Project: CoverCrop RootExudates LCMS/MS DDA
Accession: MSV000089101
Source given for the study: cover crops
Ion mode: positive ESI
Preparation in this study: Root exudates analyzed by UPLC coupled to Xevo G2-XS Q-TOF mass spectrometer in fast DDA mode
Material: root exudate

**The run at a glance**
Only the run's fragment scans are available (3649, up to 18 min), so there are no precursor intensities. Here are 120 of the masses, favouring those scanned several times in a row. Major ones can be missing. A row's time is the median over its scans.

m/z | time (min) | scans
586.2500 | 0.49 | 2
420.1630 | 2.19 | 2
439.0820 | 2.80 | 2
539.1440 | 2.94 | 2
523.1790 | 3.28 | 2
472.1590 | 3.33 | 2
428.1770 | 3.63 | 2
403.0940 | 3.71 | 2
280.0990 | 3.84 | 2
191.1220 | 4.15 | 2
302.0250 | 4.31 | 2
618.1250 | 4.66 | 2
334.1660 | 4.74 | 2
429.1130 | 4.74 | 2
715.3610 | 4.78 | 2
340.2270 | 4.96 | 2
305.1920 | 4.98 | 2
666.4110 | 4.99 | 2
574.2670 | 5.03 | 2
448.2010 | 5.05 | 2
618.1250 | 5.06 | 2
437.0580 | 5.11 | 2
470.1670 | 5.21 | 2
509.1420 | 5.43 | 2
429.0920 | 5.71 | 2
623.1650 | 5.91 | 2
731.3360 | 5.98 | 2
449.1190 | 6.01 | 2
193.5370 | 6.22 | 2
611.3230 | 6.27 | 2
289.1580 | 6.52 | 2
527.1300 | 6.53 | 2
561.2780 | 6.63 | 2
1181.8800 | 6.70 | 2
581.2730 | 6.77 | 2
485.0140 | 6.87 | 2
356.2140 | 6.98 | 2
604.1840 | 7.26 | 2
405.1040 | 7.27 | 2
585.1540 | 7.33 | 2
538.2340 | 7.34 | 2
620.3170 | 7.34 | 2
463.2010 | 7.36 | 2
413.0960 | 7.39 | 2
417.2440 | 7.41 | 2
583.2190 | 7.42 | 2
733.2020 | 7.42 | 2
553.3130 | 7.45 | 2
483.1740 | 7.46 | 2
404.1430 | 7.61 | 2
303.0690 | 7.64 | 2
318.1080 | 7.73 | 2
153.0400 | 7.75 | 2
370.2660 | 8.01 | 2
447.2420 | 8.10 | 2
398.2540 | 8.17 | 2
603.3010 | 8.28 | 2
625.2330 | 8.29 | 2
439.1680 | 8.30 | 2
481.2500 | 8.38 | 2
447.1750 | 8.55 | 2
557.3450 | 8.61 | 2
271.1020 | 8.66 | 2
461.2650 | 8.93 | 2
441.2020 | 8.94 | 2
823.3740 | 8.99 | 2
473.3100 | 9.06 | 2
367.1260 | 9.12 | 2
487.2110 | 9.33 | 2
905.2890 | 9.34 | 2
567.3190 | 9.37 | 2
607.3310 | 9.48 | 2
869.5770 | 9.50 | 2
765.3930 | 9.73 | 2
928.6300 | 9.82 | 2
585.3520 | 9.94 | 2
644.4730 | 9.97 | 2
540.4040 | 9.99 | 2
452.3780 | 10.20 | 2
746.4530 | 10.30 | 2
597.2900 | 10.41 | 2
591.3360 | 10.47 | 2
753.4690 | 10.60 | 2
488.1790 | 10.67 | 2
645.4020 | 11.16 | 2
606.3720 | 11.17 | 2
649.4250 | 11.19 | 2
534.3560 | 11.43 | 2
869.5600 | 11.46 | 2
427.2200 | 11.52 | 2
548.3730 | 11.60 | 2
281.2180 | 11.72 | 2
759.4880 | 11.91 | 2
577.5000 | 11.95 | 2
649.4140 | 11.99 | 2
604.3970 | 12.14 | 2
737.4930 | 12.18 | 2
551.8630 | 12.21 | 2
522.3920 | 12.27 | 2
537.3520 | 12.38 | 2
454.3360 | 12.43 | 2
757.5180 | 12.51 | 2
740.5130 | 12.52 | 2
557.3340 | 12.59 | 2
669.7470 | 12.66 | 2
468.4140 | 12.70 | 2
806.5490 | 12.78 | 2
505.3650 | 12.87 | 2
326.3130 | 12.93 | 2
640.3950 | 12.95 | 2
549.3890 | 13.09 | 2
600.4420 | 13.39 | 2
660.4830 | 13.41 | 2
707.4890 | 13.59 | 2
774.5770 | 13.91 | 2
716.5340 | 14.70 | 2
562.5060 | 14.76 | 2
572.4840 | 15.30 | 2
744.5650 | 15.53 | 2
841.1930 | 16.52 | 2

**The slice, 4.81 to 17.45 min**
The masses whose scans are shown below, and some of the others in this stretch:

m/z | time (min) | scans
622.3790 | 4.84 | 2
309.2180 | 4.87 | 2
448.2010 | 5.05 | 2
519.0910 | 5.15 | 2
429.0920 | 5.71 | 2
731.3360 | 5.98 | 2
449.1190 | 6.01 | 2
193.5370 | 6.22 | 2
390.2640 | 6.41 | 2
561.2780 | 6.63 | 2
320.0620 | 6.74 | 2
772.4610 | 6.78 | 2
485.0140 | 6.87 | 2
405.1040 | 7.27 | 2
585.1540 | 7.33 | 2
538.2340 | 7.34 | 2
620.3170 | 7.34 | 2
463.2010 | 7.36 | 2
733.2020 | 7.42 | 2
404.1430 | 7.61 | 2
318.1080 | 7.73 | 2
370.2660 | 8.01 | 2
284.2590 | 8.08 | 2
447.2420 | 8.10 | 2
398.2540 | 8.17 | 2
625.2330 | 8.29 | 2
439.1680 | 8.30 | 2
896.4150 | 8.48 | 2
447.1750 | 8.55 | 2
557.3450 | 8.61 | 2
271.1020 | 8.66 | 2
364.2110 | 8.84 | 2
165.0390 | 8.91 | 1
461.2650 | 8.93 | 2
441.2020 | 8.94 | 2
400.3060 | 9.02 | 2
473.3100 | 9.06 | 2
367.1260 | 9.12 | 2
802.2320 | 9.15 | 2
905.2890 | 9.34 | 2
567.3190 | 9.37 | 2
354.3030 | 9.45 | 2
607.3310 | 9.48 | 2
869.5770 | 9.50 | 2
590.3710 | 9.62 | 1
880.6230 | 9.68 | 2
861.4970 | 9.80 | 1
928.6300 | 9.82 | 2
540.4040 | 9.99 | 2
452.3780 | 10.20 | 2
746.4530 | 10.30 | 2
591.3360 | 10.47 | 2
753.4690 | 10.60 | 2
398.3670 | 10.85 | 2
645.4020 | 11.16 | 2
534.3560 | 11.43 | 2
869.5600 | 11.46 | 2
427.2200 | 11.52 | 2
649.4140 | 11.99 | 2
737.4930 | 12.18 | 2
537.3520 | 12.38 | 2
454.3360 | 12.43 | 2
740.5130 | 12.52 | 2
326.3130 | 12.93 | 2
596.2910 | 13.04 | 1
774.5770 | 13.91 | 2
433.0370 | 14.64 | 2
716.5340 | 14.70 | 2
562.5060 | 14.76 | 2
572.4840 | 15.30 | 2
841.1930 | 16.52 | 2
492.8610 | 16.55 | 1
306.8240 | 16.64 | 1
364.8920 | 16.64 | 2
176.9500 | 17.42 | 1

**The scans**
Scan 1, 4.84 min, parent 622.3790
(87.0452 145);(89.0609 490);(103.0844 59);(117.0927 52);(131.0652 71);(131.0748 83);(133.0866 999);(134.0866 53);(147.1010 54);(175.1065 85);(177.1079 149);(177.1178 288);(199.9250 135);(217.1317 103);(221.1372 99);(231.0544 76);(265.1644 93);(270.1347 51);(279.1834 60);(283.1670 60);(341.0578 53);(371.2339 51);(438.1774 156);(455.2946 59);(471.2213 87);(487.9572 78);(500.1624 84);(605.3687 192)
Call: Assigned product ions: 133.0866 C6H13O3+, 89.0609 C4H9O2+. Best ion formula, uncertain: C30H56NO12+.

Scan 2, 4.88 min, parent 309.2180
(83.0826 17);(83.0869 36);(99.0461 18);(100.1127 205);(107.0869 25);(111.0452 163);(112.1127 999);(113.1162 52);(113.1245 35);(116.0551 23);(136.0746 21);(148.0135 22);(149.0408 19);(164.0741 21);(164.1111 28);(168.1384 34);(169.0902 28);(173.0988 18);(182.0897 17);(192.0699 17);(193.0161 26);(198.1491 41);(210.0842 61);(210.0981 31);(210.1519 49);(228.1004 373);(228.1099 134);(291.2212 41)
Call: Fragments: 198.1491 C11H20NO2+, 112.1127 C7H14N+, 111.0452 C6H7O2+, 100.1127 C6H14N+. Best ion formula, uncertain: C17H29N2O3+.

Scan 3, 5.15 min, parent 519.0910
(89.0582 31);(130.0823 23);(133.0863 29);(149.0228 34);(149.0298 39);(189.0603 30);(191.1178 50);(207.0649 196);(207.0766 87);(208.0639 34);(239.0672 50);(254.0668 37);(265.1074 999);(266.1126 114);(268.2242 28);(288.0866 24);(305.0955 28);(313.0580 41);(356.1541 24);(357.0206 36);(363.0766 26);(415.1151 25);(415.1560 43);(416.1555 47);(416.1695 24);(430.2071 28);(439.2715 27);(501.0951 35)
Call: Fragments: 415.1560 C26H23O5+, 207.0649 C11H11O4+. Best ion formula, uncertain: C28H23O6S2+.

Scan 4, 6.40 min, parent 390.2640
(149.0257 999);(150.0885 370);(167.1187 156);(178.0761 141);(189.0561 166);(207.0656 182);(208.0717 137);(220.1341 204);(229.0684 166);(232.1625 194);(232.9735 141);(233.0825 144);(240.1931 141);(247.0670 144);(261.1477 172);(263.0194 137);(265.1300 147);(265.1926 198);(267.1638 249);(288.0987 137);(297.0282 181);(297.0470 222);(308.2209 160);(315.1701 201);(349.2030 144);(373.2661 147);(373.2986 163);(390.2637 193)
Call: Fragment formulas: 265.1926 C20H25+, 220.1341 C13H18NO2+, 207.0656 C11H11O4+. Best ion formula, uncertain: C23H36NO4+.

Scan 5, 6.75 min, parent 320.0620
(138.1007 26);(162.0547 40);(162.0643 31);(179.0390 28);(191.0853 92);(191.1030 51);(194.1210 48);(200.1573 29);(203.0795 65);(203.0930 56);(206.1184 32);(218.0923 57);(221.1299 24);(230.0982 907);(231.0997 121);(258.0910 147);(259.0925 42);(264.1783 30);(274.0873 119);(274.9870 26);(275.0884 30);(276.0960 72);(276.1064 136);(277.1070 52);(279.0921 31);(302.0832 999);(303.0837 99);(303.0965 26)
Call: Reads as metal adduct ion.

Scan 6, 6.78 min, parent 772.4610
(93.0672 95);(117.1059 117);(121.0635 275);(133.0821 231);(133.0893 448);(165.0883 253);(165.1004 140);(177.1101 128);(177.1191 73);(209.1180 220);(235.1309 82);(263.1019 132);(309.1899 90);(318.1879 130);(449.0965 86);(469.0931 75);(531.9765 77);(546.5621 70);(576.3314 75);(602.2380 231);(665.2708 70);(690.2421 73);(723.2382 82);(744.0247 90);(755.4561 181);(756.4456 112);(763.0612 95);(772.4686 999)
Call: Best ion formula, uncertain: C36H70NO16+. This scan alone may not settle the call.

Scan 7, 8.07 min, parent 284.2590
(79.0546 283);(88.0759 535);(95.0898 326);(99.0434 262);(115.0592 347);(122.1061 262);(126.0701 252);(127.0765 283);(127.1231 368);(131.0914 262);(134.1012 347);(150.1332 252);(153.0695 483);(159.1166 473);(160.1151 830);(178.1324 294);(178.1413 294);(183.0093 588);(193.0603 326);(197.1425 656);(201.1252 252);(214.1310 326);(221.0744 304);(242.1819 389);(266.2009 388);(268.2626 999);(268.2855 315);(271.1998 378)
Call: Assigned ions: 127.0765 C7H11O2+, 99.0434 C5H7O2+, 88.0759 C4H10NO+, 79.0546 C6H7+. Best ion formula, uncertain: C17H34NO2+.

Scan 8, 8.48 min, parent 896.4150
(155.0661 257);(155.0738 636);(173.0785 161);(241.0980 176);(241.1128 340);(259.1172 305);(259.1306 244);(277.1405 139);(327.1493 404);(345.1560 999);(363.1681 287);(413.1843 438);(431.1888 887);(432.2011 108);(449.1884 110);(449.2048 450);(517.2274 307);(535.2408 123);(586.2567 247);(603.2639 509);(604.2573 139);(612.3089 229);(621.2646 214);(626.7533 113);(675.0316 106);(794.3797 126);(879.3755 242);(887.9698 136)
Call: Best ion formula, uncertain: C40H66NO21+. This ion alone may not settle the call.

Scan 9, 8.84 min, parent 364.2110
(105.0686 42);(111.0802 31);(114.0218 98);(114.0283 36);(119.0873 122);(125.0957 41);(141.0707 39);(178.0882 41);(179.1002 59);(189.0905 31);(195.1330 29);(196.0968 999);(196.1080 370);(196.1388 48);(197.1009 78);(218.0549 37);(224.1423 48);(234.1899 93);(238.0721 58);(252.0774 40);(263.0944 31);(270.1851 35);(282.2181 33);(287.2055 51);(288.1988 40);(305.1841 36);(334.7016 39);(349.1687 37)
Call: Best ion formula, uncertain: C20H30NO5+.

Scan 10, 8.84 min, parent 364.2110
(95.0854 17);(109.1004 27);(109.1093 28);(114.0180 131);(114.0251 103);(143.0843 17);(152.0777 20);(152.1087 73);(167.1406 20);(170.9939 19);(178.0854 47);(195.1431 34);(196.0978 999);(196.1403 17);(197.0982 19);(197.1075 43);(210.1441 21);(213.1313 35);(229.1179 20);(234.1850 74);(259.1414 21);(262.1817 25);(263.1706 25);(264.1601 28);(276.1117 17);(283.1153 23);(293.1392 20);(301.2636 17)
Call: Fragments: 234.1850 C15H24NO+, 196.0978 C10H14NO3+, 178.0854 C10H12NO2+, 114.0180 C4H4NO3+. Best ion formula, uncertain: C20H30NO5+.

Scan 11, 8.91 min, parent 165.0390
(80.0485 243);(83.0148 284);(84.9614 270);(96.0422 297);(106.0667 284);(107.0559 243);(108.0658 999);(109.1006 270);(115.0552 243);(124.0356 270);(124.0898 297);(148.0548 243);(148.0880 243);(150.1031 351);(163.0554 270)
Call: Best ion formula, uncertain: C4H6N4NaO2+. This ion alone may not settle the call.

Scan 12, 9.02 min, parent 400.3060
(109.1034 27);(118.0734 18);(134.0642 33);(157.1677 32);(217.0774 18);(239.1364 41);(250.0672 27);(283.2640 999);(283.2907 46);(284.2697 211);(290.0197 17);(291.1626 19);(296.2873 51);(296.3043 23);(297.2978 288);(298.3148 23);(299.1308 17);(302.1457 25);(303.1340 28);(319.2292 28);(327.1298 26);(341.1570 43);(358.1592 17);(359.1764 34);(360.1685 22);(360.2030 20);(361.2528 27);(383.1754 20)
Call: Best ion formula, uncertain: C22H42NO5+.

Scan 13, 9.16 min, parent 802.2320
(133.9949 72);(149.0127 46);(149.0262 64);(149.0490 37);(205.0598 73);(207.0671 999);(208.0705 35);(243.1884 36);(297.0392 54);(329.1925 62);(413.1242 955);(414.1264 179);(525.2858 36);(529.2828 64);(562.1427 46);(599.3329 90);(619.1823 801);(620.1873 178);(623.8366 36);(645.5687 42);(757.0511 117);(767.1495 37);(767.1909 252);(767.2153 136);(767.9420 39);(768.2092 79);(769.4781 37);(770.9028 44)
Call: Precursor loses H2O + NH3 to 767.1909. Fragments: 767.1909 C41H35O15+, 619.1823 C33H31O12+, 413.1242 C22H21O8+. Best ion formula, uncertain: C41H40NO16+. Class: Carboxylic acids and derivatives.

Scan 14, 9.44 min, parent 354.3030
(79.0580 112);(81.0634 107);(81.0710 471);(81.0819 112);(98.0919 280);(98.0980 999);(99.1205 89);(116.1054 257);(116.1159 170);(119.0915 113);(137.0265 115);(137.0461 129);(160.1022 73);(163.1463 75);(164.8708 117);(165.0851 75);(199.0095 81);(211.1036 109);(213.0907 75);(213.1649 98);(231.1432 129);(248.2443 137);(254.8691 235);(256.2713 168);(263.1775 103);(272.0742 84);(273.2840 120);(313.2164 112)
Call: Best ion formula, uncertain: C21H40NO3+. This scan alone may not settle the call. Much of the strong signal is not assigned to this ion.

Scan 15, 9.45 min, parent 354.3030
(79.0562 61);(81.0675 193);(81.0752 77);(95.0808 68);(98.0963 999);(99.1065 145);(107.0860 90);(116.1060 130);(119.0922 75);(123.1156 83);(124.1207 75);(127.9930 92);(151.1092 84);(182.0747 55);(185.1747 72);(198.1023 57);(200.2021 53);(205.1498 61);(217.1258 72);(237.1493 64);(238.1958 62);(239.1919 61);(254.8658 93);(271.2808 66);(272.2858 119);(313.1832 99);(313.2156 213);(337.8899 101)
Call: Best ion formula, uncertain: C21H40NO3+. This scan alone may not settle the call.

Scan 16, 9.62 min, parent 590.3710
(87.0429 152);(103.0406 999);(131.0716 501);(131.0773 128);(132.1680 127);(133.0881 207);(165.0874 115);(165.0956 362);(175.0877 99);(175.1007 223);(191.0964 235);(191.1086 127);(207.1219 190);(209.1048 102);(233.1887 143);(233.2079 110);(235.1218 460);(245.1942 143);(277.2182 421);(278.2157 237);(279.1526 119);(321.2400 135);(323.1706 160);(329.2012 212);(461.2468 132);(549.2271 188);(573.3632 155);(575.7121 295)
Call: Assigned product ions: 277.2182 C18H29O2+, 207.1219 C9H19O5+, 131.0716 C6H11O3+, 103.0406 C4H7O3+. Best ion formula, uncertain: C33H52NO8+.

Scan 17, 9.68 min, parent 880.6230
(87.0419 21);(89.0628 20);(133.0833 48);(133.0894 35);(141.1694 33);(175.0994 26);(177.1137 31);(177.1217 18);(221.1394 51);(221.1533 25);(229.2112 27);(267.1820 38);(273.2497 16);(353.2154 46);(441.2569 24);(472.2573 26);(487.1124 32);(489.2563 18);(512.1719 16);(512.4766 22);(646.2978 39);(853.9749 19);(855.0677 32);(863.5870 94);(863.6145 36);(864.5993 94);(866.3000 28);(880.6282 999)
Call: Composition C42H90NO17+; not identified further. This scan alone may not settle the call.

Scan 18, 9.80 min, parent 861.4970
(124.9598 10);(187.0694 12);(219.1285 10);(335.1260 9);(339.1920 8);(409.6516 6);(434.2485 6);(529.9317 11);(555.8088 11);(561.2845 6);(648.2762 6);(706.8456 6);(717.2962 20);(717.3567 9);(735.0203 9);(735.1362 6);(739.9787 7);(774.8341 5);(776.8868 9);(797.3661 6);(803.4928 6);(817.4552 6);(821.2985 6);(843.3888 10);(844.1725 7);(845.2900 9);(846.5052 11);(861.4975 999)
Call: Best ion formula, uncertain: C42H78KO15+. This ion alone may not settle the call.

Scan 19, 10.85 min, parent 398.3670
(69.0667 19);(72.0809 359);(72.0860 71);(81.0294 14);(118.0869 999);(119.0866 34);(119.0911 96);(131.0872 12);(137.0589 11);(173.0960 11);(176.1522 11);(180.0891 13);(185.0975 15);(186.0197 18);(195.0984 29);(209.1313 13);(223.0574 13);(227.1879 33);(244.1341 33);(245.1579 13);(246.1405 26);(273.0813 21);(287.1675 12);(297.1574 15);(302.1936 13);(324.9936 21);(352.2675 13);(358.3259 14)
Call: Fragments: 118.0869 C5H12NO2+, 72.0809 C4H10N+. Best ion formula, uncertain: C24H48NO3+.

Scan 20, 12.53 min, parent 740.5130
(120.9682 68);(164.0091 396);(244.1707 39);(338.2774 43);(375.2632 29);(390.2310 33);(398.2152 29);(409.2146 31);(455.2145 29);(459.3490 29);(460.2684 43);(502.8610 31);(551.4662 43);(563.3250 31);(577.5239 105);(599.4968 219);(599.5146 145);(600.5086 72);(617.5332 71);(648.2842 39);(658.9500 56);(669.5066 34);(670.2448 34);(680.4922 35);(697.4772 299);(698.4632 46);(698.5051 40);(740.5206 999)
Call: Precursor loses C2H2O to 698.5051, C3H6 to 698.4632, C2H8NO4P to 599.4968. Assigned ions: 697.4772 C37H71NaO8P+, 680.4922 C37H72NNaO6P+, 577.5239 C37H69O4+, 409.2146 C20H35NaO5P+, 244.1707 C16H22NO+, 120.9682 C2H2O4P+. A weak lead: PE 34:1, C39H76NO8P, [M+Na]+.

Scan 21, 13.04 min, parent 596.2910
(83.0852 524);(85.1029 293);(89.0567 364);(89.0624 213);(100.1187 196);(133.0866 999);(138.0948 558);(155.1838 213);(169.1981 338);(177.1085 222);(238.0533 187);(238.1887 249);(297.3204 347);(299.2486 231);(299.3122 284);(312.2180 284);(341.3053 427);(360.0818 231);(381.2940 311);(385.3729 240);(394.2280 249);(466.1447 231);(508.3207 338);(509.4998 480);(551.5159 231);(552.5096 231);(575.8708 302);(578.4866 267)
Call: Fragments: 133.0866 C6H13O3+, 83.0852 C6H11+. Best ion formula, uncertain: C26H46NO14+.

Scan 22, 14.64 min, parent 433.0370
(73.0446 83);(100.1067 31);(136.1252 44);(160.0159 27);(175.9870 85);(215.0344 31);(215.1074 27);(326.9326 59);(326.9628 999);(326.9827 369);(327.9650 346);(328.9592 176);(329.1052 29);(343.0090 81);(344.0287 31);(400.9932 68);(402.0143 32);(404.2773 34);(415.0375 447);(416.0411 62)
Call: Reads as inorganic or metal-containing ion.

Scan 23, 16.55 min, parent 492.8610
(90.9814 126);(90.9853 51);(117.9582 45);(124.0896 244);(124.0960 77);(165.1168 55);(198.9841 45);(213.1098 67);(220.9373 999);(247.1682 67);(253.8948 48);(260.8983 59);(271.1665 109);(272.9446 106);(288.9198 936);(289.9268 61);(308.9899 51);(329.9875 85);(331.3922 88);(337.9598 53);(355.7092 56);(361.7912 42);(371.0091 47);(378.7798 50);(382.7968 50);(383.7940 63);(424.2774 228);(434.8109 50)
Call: Reads as inorganic or metal-containing ion.

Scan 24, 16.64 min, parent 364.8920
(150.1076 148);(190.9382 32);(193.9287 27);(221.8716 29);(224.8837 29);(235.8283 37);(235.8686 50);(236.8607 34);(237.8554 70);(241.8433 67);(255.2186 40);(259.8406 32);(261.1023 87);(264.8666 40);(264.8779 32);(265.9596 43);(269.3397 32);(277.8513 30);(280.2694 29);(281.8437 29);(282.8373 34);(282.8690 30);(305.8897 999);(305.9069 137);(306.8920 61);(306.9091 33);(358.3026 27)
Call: Reads as inorganic or metal-containing ion.

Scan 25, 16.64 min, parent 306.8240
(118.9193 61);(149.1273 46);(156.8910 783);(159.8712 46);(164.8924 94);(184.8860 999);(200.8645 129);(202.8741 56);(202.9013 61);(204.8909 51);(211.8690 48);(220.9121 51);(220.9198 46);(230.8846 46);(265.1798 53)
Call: Reads as inorganic or metal-containing ion.

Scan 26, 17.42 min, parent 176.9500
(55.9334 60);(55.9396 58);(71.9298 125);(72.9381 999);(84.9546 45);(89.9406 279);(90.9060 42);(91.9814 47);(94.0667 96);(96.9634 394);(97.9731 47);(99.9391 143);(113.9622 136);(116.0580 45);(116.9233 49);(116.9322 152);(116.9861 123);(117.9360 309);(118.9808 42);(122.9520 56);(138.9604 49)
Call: Reads as inorganic or metal-containing ion.

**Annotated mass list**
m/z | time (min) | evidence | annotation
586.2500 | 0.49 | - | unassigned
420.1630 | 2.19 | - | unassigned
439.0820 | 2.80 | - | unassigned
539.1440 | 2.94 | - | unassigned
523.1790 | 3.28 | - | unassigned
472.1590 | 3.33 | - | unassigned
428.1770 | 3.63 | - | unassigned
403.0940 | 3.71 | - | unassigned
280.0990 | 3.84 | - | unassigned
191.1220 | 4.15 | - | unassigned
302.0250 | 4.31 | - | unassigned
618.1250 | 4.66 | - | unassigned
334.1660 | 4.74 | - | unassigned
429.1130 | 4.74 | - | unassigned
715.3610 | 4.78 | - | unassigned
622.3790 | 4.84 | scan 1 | tentatively C30H56NO12+
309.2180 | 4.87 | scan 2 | tentatively C17H29N2O3+
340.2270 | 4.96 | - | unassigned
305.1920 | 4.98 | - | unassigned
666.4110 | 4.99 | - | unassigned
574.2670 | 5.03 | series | likely an ethoxylated polymer, in a series 44.026 Da apart in neutral mass
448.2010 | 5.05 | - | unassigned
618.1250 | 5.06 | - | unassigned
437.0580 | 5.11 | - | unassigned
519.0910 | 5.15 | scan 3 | tentatively C28H23O6S2+
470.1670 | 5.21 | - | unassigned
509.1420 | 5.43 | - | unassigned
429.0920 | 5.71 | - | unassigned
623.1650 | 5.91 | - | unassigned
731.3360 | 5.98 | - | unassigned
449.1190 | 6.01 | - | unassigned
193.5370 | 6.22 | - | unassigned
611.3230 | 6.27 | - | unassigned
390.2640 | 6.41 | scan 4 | tentatively C23H36NO4+
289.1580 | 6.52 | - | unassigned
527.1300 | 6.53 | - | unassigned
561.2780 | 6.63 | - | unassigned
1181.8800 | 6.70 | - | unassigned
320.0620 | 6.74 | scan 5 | probably a metal adduct ion
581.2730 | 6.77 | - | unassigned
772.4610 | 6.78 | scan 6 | tentatively C36H70NO16+
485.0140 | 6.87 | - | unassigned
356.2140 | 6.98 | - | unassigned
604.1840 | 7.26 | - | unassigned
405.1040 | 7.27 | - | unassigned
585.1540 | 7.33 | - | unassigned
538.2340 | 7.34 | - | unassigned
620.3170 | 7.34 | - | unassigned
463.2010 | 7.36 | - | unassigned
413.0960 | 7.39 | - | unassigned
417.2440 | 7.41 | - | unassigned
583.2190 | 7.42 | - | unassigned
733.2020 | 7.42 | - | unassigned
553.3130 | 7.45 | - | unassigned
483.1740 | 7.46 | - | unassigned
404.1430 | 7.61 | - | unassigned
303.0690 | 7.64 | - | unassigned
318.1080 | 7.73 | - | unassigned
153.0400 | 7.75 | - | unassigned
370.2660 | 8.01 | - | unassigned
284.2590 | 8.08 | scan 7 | tentatively C17H34NO2+
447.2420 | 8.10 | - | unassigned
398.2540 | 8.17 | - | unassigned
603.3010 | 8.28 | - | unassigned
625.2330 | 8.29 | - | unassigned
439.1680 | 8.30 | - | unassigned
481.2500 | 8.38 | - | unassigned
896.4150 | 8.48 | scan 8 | tentatively C40H66NO21+
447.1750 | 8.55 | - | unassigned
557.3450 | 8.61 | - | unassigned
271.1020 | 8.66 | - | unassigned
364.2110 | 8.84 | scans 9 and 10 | tentatively C20H30NO5+
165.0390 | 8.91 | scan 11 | tentatively C4H6N4NaO2+
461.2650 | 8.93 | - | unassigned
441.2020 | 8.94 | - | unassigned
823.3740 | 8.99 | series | likely an ethoxylated polymer, in a series 44.026 Da apart in neutral mass
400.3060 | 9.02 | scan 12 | tentatively C22H42NO5+
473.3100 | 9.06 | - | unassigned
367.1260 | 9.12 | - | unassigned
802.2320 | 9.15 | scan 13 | tentatively C41H40NO16+
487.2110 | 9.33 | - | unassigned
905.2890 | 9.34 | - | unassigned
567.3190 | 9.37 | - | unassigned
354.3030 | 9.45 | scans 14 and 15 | tentatively C21H40NO3+ (the spectrum may be mixed)
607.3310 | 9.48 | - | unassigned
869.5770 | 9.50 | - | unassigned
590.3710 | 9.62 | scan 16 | tentatively C33H52NO8+
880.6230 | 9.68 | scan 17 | probably C42H90NO17+
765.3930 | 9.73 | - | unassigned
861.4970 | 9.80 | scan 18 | tentatively C42H78KO15+
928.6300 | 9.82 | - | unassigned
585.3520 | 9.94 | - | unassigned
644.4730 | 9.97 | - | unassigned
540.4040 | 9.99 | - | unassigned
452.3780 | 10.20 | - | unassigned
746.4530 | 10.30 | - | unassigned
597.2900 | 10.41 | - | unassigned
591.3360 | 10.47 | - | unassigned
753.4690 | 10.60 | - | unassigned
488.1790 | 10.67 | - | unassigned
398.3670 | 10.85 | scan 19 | tentatively C24H48NO3+
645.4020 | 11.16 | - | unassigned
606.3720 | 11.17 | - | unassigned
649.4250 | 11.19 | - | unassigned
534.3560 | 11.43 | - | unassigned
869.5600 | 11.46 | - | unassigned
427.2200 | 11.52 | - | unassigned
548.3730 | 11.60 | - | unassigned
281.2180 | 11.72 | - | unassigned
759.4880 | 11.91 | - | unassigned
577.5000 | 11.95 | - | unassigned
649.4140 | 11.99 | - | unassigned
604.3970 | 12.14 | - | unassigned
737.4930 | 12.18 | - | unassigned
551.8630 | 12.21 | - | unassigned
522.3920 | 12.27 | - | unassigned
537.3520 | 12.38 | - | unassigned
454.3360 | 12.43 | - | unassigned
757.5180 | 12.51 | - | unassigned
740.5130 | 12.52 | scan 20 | tentatively PE 34:1, C39H76NO8P [M+Na]+
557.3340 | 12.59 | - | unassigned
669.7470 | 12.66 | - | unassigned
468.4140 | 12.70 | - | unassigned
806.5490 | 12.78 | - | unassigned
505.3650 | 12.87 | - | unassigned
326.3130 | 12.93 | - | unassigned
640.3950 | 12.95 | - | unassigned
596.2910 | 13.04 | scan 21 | tentatively C26H46NO14+
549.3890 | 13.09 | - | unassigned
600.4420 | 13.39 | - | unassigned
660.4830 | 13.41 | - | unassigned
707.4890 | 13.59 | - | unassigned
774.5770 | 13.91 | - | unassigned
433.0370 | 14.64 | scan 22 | probably an inorganic or metal-containing ion
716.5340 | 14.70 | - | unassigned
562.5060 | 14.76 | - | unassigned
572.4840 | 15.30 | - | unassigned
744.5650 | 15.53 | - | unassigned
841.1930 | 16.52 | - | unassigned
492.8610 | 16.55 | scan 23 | probably an inorganic or metal-containing ion
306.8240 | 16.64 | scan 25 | probably an inorganic or metal-containing ion
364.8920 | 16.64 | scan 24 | probably an inorganic or metal-containing ion
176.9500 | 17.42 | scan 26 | probably an inorganic or metal-containing ion